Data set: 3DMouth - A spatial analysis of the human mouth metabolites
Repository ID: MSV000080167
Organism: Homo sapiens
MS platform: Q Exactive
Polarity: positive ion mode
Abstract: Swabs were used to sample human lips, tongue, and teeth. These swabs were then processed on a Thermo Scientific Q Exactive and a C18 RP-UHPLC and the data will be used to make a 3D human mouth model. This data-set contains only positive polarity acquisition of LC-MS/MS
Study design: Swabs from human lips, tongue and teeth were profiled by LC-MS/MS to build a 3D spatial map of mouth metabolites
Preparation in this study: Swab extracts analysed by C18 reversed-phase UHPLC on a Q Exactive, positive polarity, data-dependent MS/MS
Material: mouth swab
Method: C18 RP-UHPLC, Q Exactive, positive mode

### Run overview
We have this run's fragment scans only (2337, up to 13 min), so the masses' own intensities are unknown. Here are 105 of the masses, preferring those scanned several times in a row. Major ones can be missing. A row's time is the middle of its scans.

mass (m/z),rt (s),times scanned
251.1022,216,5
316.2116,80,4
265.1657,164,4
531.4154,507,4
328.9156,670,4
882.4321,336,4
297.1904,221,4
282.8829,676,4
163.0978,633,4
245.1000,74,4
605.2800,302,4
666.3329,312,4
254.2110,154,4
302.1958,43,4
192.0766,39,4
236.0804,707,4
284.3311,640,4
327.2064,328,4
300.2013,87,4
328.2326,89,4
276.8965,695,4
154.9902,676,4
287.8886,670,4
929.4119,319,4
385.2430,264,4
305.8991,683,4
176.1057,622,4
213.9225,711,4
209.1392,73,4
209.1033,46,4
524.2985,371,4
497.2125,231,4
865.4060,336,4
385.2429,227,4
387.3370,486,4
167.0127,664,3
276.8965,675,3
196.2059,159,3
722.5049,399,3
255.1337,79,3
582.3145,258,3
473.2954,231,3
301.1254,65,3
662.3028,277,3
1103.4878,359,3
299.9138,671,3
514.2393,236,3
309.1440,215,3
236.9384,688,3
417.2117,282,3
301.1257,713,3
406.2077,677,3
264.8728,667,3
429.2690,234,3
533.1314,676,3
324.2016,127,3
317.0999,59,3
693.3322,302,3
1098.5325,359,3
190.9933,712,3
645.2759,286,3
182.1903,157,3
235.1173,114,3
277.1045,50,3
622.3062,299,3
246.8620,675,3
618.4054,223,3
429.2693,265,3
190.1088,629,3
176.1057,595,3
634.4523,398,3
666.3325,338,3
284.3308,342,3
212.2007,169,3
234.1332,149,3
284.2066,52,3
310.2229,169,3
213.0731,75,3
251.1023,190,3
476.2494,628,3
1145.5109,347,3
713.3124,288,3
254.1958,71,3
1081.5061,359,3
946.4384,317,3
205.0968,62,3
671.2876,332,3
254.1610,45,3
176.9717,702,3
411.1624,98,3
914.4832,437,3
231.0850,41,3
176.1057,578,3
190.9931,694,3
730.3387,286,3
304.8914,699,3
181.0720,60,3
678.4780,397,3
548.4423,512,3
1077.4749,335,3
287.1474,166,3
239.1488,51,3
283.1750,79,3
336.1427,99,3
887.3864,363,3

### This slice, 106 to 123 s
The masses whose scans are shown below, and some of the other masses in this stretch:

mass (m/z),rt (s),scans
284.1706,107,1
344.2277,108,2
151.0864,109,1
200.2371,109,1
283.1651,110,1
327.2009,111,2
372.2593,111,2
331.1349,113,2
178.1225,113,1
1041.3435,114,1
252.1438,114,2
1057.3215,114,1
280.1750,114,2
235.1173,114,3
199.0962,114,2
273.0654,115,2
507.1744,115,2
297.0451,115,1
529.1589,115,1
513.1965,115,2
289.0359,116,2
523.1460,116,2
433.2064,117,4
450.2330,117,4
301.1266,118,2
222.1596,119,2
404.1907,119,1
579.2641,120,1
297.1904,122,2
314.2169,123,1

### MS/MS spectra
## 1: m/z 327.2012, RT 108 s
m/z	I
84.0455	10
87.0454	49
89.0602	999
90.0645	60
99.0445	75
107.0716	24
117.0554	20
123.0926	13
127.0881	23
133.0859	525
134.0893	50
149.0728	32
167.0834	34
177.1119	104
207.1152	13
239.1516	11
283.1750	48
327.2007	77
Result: [M+H]+ of C14H30O8, probably heptaethylene glycol, OCCOCCOCCOCCOCCOCCOCCO.
Possible structures for C14H30O8 [M+H]+ (probability):
  0.71 heptaethylene glycol, OCCOCCOCCOCCOCCOCCOCCO
  0.29 not listed

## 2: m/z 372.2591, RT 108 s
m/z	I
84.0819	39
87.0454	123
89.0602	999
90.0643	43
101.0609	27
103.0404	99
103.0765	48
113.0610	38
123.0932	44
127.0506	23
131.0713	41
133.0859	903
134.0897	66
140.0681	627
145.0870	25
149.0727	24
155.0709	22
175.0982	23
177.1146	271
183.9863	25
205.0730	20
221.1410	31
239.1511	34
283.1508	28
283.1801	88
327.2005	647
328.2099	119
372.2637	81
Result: Composition C16H38NO8+; not identified further. Likely class: Organooxygen compounds. A better scan would help confirm this.

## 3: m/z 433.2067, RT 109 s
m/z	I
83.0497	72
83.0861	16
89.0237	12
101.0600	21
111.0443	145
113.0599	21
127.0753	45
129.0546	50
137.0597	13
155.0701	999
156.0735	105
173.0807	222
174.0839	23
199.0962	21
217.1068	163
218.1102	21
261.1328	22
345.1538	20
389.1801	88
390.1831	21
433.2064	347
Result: Assigned product ions: 389.1801 C18H29O9+, 111.0443 C6H7O2+. Tentatively 1,4,7,14,17,20-hexaoxacyclohexacosane-8,13,21,26-tetrone, O=C1CCCCC(=O)OCCOCCOC(=O)CCCCC(=O)OCCOCCO1 (C20H32O10, [M+H]+). Likely class: Carboxylic acids and derivatives.
Possible structures for C20H32O10 [M+H]+ (probability):
  0.67 1,4,7,14,17,20-hexaoxacyclohexacosane-8,13,21,26-tetrone, O=C1CCCCC(=O)OCCOCCOC(=O)CCCCC(=O)OCCOCCO1
  0.33 not listed

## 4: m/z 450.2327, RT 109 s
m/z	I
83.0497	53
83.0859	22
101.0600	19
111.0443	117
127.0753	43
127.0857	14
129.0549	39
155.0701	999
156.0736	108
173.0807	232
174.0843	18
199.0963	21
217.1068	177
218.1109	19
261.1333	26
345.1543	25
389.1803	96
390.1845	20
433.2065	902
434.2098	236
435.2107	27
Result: Assigned ions: 433.2065 C20H33O10+, 389.1803 C18H29O9+, 111.0443 C6H7O2+. [M+NH4]+ of C20H32O10, probably 1,4,7,14,17,20-hexaoxacyclohexacosane-8,13,21,26-tetrone, O=C1CCCCC(=O)OCCOCCOC(=O)CCCCC(=O)OCCOCCO1. Likely class: Carboxylic acids and derivatives.
Possible structures for C20H32O10 [M+NH4]+ (probability):
  0.74 1,4,7,14,17,20-hexaoxacyclohexacosane-8,13,21,26-tetrone, O=C1CCCCC(=O)OCCOCCOC(=O)CCCCC(=O)OCCOCCO1
  0.26 not listed

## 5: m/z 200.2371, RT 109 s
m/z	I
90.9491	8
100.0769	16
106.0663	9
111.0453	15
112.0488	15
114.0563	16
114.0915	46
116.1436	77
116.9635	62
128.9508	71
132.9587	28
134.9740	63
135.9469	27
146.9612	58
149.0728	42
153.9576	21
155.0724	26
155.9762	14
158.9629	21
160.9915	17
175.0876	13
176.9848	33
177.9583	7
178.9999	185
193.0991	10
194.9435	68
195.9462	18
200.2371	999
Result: Ion formula probably C13H30N+.

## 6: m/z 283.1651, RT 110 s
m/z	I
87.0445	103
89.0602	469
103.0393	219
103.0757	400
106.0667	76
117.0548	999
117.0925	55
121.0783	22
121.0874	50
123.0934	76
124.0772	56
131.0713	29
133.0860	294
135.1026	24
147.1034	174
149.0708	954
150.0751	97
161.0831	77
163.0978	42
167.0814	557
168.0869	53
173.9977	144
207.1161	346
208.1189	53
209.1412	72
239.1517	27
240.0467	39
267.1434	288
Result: Fragments: 167.0814 C8H11N2O2+, 149.0708 C8H9N2O+, 117.0548 C5H9O3+, 103.0757 C5H11O2+. Ion formula probably C14H23N2O4+.

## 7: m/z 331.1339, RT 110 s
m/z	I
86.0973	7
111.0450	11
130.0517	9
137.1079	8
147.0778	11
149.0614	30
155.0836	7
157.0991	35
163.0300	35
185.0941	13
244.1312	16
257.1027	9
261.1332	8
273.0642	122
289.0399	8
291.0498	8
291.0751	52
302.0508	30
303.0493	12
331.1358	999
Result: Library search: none. Formula: undetermined. Low-mass fragments fit 137.1079 C8H13N2+, 111.0450 C6H7O2+, 86.0973 C5H12N+.

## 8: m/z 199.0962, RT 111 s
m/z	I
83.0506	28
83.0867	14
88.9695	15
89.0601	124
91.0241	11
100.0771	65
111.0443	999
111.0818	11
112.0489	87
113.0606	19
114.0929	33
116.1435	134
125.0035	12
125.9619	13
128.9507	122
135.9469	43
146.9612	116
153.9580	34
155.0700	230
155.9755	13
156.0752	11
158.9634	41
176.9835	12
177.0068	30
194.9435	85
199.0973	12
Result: Composition C10H15O4+; not identified further. A better scan would help confirm this.

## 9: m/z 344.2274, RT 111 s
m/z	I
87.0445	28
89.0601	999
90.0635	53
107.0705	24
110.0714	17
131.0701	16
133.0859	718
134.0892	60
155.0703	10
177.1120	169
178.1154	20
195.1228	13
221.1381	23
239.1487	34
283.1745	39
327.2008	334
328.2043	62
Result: Appears at about the same time as scan 1, and the two masses fit one molecule, C14H30O8, as [M+H]+ there and [M+NH4]+ here. Assigned ions: 327.2008 C14H31O8+, 177.1120 C8H17O4+, 89.0601 C4H9O2+. C14H30O8, seen as [M+NH4]+; assigned to heptaethylene glycol, OCCOCCOCCOCCOCCOCCOCCO. Likely class: Organooxygen compounds.
Possible structures for C14H30O8 [M+NH4]+ (probability):
  0.96 heptaethylene glycol, OCCOCCOCCOCCOCCOCCOCCO
  0.04 not listed

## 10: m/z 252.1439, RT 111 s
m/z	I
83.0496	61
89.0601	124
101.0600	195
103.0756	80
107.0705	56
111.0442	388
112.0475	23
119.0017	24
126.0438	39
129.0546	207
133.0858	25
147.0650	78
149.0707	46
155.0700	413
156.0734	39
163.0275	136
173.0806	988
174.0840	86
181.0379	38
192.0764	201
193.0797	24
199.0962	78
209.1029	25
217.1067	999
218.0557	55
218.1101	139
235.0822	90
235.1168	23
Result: Assigned ions: 129.0546 C6H9O3+, 111.0442 C6H7O2+, 101.0600 C5H9O2+, 89.0601 C4H9O2+. Tentatively 6-[2-(2-hydroxyethoxy)ethoxy]-6-oxohexanoic acid, O=C(O)CCCCC(=O)OCCOCCO or a related isomer (C10H18O6, [M+NH4]+).
Possible structures for C10H18O6 [M+NH4]+ (probability):
  0.41 6-[2-(2-hydroxyethoxy)ethoxy]-6-oxohexanoic acid, O=C(O)CCCCC(=O)OCCOCCO
  0.22 bis(2-hydroxyethyl) hexanedioate, O=C(CCCCC(=O)OCCO)OCCO
  0.04 bis(2-hydroxyethyl) 3-methylpentanedioate, CC(CC(=O)OCCO)CC(=O)OCCO
  0.33 not listed

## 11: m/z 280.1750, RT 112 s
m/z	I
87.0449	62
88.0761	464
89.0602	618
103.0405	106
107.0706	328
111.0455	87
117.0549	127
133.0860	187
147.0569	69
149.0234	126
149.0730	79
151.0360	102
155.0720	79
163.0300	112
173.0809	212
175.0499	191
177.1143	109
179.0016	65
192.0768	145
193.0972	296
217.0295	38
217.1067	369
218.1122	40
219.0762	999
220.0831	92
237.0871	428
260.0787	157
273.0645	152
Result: Ion formula probably C12H26NO6+. A better scan would help confirm this. Much of the strong signal is not assigned to this ion.

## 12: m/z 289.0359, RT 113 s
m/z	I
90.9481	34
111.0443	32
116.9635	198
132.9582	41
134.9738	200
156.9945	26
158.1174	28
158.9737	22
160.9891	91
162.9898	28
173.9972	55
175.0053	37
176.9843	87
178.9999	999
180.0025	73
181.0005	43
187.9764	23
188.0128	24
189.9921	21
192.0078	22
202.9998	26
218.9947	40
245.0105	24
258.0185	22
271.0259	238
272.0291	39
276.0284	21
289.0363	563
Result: Reads as metal adduct ion.

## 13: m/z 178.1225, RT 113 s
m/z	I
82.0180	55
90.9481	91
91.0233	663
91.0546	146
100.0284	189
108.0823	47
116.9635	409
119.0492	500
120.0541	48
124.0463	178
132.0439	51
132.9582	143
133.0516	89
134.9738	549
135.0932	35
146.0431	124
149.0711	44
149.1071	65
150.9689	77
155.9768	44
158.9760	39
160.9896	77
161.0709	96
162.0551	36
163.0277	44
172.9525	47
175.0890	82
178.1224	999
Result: Fragment formulas: 119.0492 C8H7O+, 91.0546 C7H7+. Composition C11H16NO+; not identified further. Much of the strong signal is not assigned to this ion.

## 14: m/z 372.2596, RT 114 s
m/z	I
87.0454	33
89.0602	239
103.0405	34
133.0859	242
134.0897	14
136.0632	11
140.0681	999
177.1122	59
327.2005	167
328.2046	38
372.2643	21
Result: Composition C16H38NO8+; not identified further. A better scan would help confirm this. Much of the strong signal is not assigned to this ion.

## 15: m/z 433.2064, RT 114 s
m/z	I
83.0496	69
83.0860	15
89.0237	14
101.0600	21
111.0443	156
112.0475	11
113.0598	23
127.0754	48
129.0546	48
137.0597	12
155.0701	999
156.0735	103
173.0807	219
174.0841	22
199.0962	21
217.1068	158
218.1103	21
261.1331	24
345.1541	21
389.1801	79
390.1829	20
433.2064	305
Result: Peaks explained: 389.1801 C18H29O9+, 111.0443 C6H7O2+, 83.0496 C5H7O+. Tentatively 1,4,7,14,17,20-hexaoxacyclohexacosane-8,13,21,26-tetrone, O=C1CCCCC(=O)OCCOCCOC(=O)CCCCC(=O)OCCOCCO1 (C20H32O10, [M+H]+). Likely class: Carboxylic acids and derivatives.
Possible structures for C20H32O10 [M+H]+ (probability):
  0.67 1,4,7,14,17,20-hexaoxacyclohexacosane-8,13,21,26-tetrone, O=C1CCCCC(=O)OCCOCCOC(=O)CCCCC(=O)OCCOCCO1
  0.33 not listed

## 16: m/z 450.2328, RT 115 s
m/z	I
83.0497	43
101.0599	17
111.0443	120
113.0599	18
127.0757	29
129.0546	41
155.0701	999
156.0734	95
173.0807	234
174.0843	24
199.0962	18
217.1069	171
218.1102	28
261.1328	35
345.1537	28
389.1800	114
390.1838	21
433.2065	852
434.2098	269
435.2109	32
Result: Assigned product ions: 433.2065 C20H33O10+, 389.1800 C18H29O9+, 129.0546 C6H9O3+, 111.0443 C6H7O2+, 83.0497 C5H7O+. [M+NH4]+ of C20H32O10, probably 1,4,7,14,17,20-hexaoxacyclohexacosane-8,13,21,26-tetrone, O=C1CCCCC(=O)OCCOCCOC(=O)CCCCC(=O)OCCOCCO1. Likely class: Carboxylic acids and derivatives.
Possible structures for C20H32O10 [M+NH4]+ (probability):
  0.74 1,4,7,14,17,20-hexaoxacyclohexacosane-8,13,21,26-tetrone, O=C1CCCCC(=O)OCCOCCOC(=O)CCCCC(=O)OCCOCCO1
  0.26 not listed

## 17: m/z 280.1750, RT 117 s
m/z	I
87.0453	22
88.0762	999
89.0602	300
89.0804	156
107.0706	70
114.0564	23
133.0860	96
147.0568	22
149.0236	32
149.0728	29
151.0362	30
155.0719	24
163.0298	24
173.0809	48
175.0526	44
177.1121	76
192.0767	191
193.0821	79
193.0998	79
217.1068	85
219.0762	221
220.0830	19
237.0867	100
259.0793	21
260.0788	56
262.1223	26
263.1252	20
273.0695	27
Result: Ion formula probably C12H26NO6+. A better scan would help confirm this.

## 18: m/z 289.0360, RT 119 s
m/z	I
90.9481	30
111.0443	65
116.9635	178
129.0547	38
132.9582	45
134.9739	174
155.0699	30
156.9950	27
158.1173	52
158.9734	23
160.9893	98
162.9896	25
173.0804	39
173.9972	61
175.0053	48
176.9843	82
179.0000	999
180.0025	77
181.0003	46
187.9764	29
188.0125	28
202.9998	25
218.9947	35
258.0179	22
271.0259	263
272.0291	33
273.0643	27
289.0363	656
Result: Reads as metal adduct ion.

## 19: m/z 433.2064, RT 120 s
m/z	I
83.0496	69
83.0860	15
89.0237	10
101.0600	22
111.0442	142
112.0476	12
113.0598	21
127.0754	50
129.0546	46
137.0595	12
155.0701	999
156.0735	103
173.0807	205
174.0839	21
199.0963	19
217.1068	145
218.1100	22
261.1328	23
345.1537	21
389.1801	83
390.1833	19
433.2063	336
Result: Fragment formulas: 389.1801 C18H29O9+, 111.0442 C6H7O2+, 83.0496 C5H7O+. Tentatively 1,4,7,14,17,20-hexaoxacyclohexacosane-8,13,21,26-tetrone, O=C1CCCCC(=O)OCCOCCOC(=O)CCCCC(=O)OCCOCCO1 (C20H32O10, [M+H]+).
Possible structures for C20H32O10 [M+H]+ (probability):
  0.67 1,4,7,14,17,20-hexaoxacyclohexacosane-8,13,21,26-tetrone, O=C1CCCCC(=O)OCCOCCOC(=O)CCCCC(=O)OCCOCCO1
  0.33 not listed

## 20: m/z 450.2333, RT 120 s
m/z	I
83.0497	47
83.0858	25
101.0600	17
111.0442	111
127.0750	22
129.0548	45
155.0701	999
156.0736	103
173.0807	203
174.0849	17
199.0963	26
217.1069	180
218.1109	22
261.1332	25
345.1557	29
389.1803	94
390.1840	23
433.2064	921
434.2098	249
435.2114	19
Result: Peaks explained: 433.2064 C20H33O10+, 111.0442 C6H7O2+. [M+NH4]+ of C20H32O10, probably 1,4,7,14,17,20-hexaoxacyclohexacosane-8,13,21,26-tetrone, O=C1CCCCC(=O)OCCOCCOC(=O)CCCCC(=O)OCCOCCO1. Likely class: Carboxylic acids and derivatives.
Possible structures for C20H32O10 [M+NH4]+ (probability):
  0.74 1,4,7,14,17,20-hexaoxacyclohexacosane-8,13,21,26-tetrone, O=C1CCCCC(=O)OCCOCCOC(=O)CCCCC(=O)OCCOCCO1
  0.26 not listed

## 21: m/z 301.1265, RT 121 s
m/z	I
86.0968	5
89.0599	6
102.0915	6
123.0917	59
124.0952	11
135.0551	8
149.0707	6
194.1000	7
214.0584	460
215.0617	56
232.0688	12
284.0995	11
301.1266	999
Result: Composition C12H22NaO7+; not identified further. Another ion of the same compound would help confirm this.

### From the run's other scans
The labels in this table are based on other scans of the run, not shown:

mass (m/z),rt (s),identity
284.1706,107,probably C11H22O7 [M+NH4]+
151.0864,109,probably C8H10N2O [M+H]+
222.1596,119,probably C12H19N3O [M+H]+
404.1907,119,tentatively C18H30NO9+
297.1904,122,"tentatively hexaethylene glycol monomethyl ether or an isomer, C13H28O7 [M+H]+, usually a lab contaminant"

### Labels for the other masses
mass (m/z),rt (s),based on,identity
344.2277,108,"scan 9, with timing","probably [M+NH4]+ of the molecule that gives 327.2009 (likely heptaethylene glycol), usually a lab contaminant"
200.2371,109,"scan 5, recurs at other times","tentatively C13H30N+ (perhaps background, or a peak's tail)"
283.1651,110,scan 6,tentatively C14H23N2O4+
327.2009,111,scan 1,"likely heptaethylene glycol, C14H30O8 [M+H]+, usually a lab contaminant"
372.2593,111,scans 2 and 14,probably C16H38NO8+
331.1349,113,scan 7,no label
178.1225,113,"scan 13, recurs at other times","probably C11H16NO+ (the spectrum may be mixed) (perhaps background, or a peak's tail)"
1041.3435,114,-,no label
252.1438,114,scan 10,"tentatively 6-[2-(2-hydroxyethoxy)ethoxy]-6-oxohexanoic acid or an isomer, C10H18O6 [M+NH4]+, usually a lab contaminant"
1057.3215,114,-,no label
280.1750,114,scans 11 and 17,tentatively C12H26NO6+ (the spectrum may be mixed)
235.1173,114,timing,"probably [M+H]+ of the molecule that gives 252.1438 (C10H18O6), usually a lab contaminant"
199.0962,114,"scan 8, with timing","probably [M+H-2H2O]+ of the molecule that gives 252.1438 (C10H18O6), usually a lab contaminant"
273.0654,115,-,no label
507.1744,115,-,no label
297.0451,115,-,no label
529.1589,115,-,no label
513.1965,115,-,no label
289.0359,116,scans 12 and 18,probably a metal adduct ion
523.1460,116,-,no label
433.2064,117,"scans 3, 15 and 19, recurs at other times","tentatively 1,4,7,14,17,20-hexaoxacyclohexacosane-8,13,21,26-tetrone, C20H32O10 [M+H]+, usually a lab contaminant (perhaps background, or a peak's tail)"
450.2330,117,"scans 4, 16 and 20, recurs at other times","likely 1,4,7,14,17,20-hexaoxacyclohexacosane-8,13,21,26-tetrone, C20H32O10 [M+NH4]+, usually a lab contaminant (perhaps background, or a peak's tail)"
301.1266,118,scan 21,probably C12H22NaO7+
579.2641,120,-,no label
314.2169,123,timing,"probably [M+NH4]+ of the molecule that gives 297.1904 (tentatively hexaethylene glycol monomethyl ether or an isomer), usually a lab contaminant"

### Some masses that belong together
- At 111 s, 2 masses probably come from one molecule, likely heptaethylene glycol (C14H30O8), usually a lab contaminant: 327.2009 [M+H]+ and 344.2277 [M+NH4]+.
- At 114 s, 3 masses probably come from one molecule, tentatively 6-[2-(2-hydroxyethoxy)ethoxy]-6-oxohexanoic acid or an isomer (C10H18O6), usually a lab contaminant: 252.1438 [M+NH4]+, 235.1173 [M+H]+ and 199.0962 [M+H-2H2O]+.
- At 122 s, 2 masses probably come from one molecule, tentatively hexaethylene glycol monomethyl ether or an isomer (C13H28O7), usually a lab contaminant: 297.1904 [M+H]+ and 314.2169 [M+NH4]+.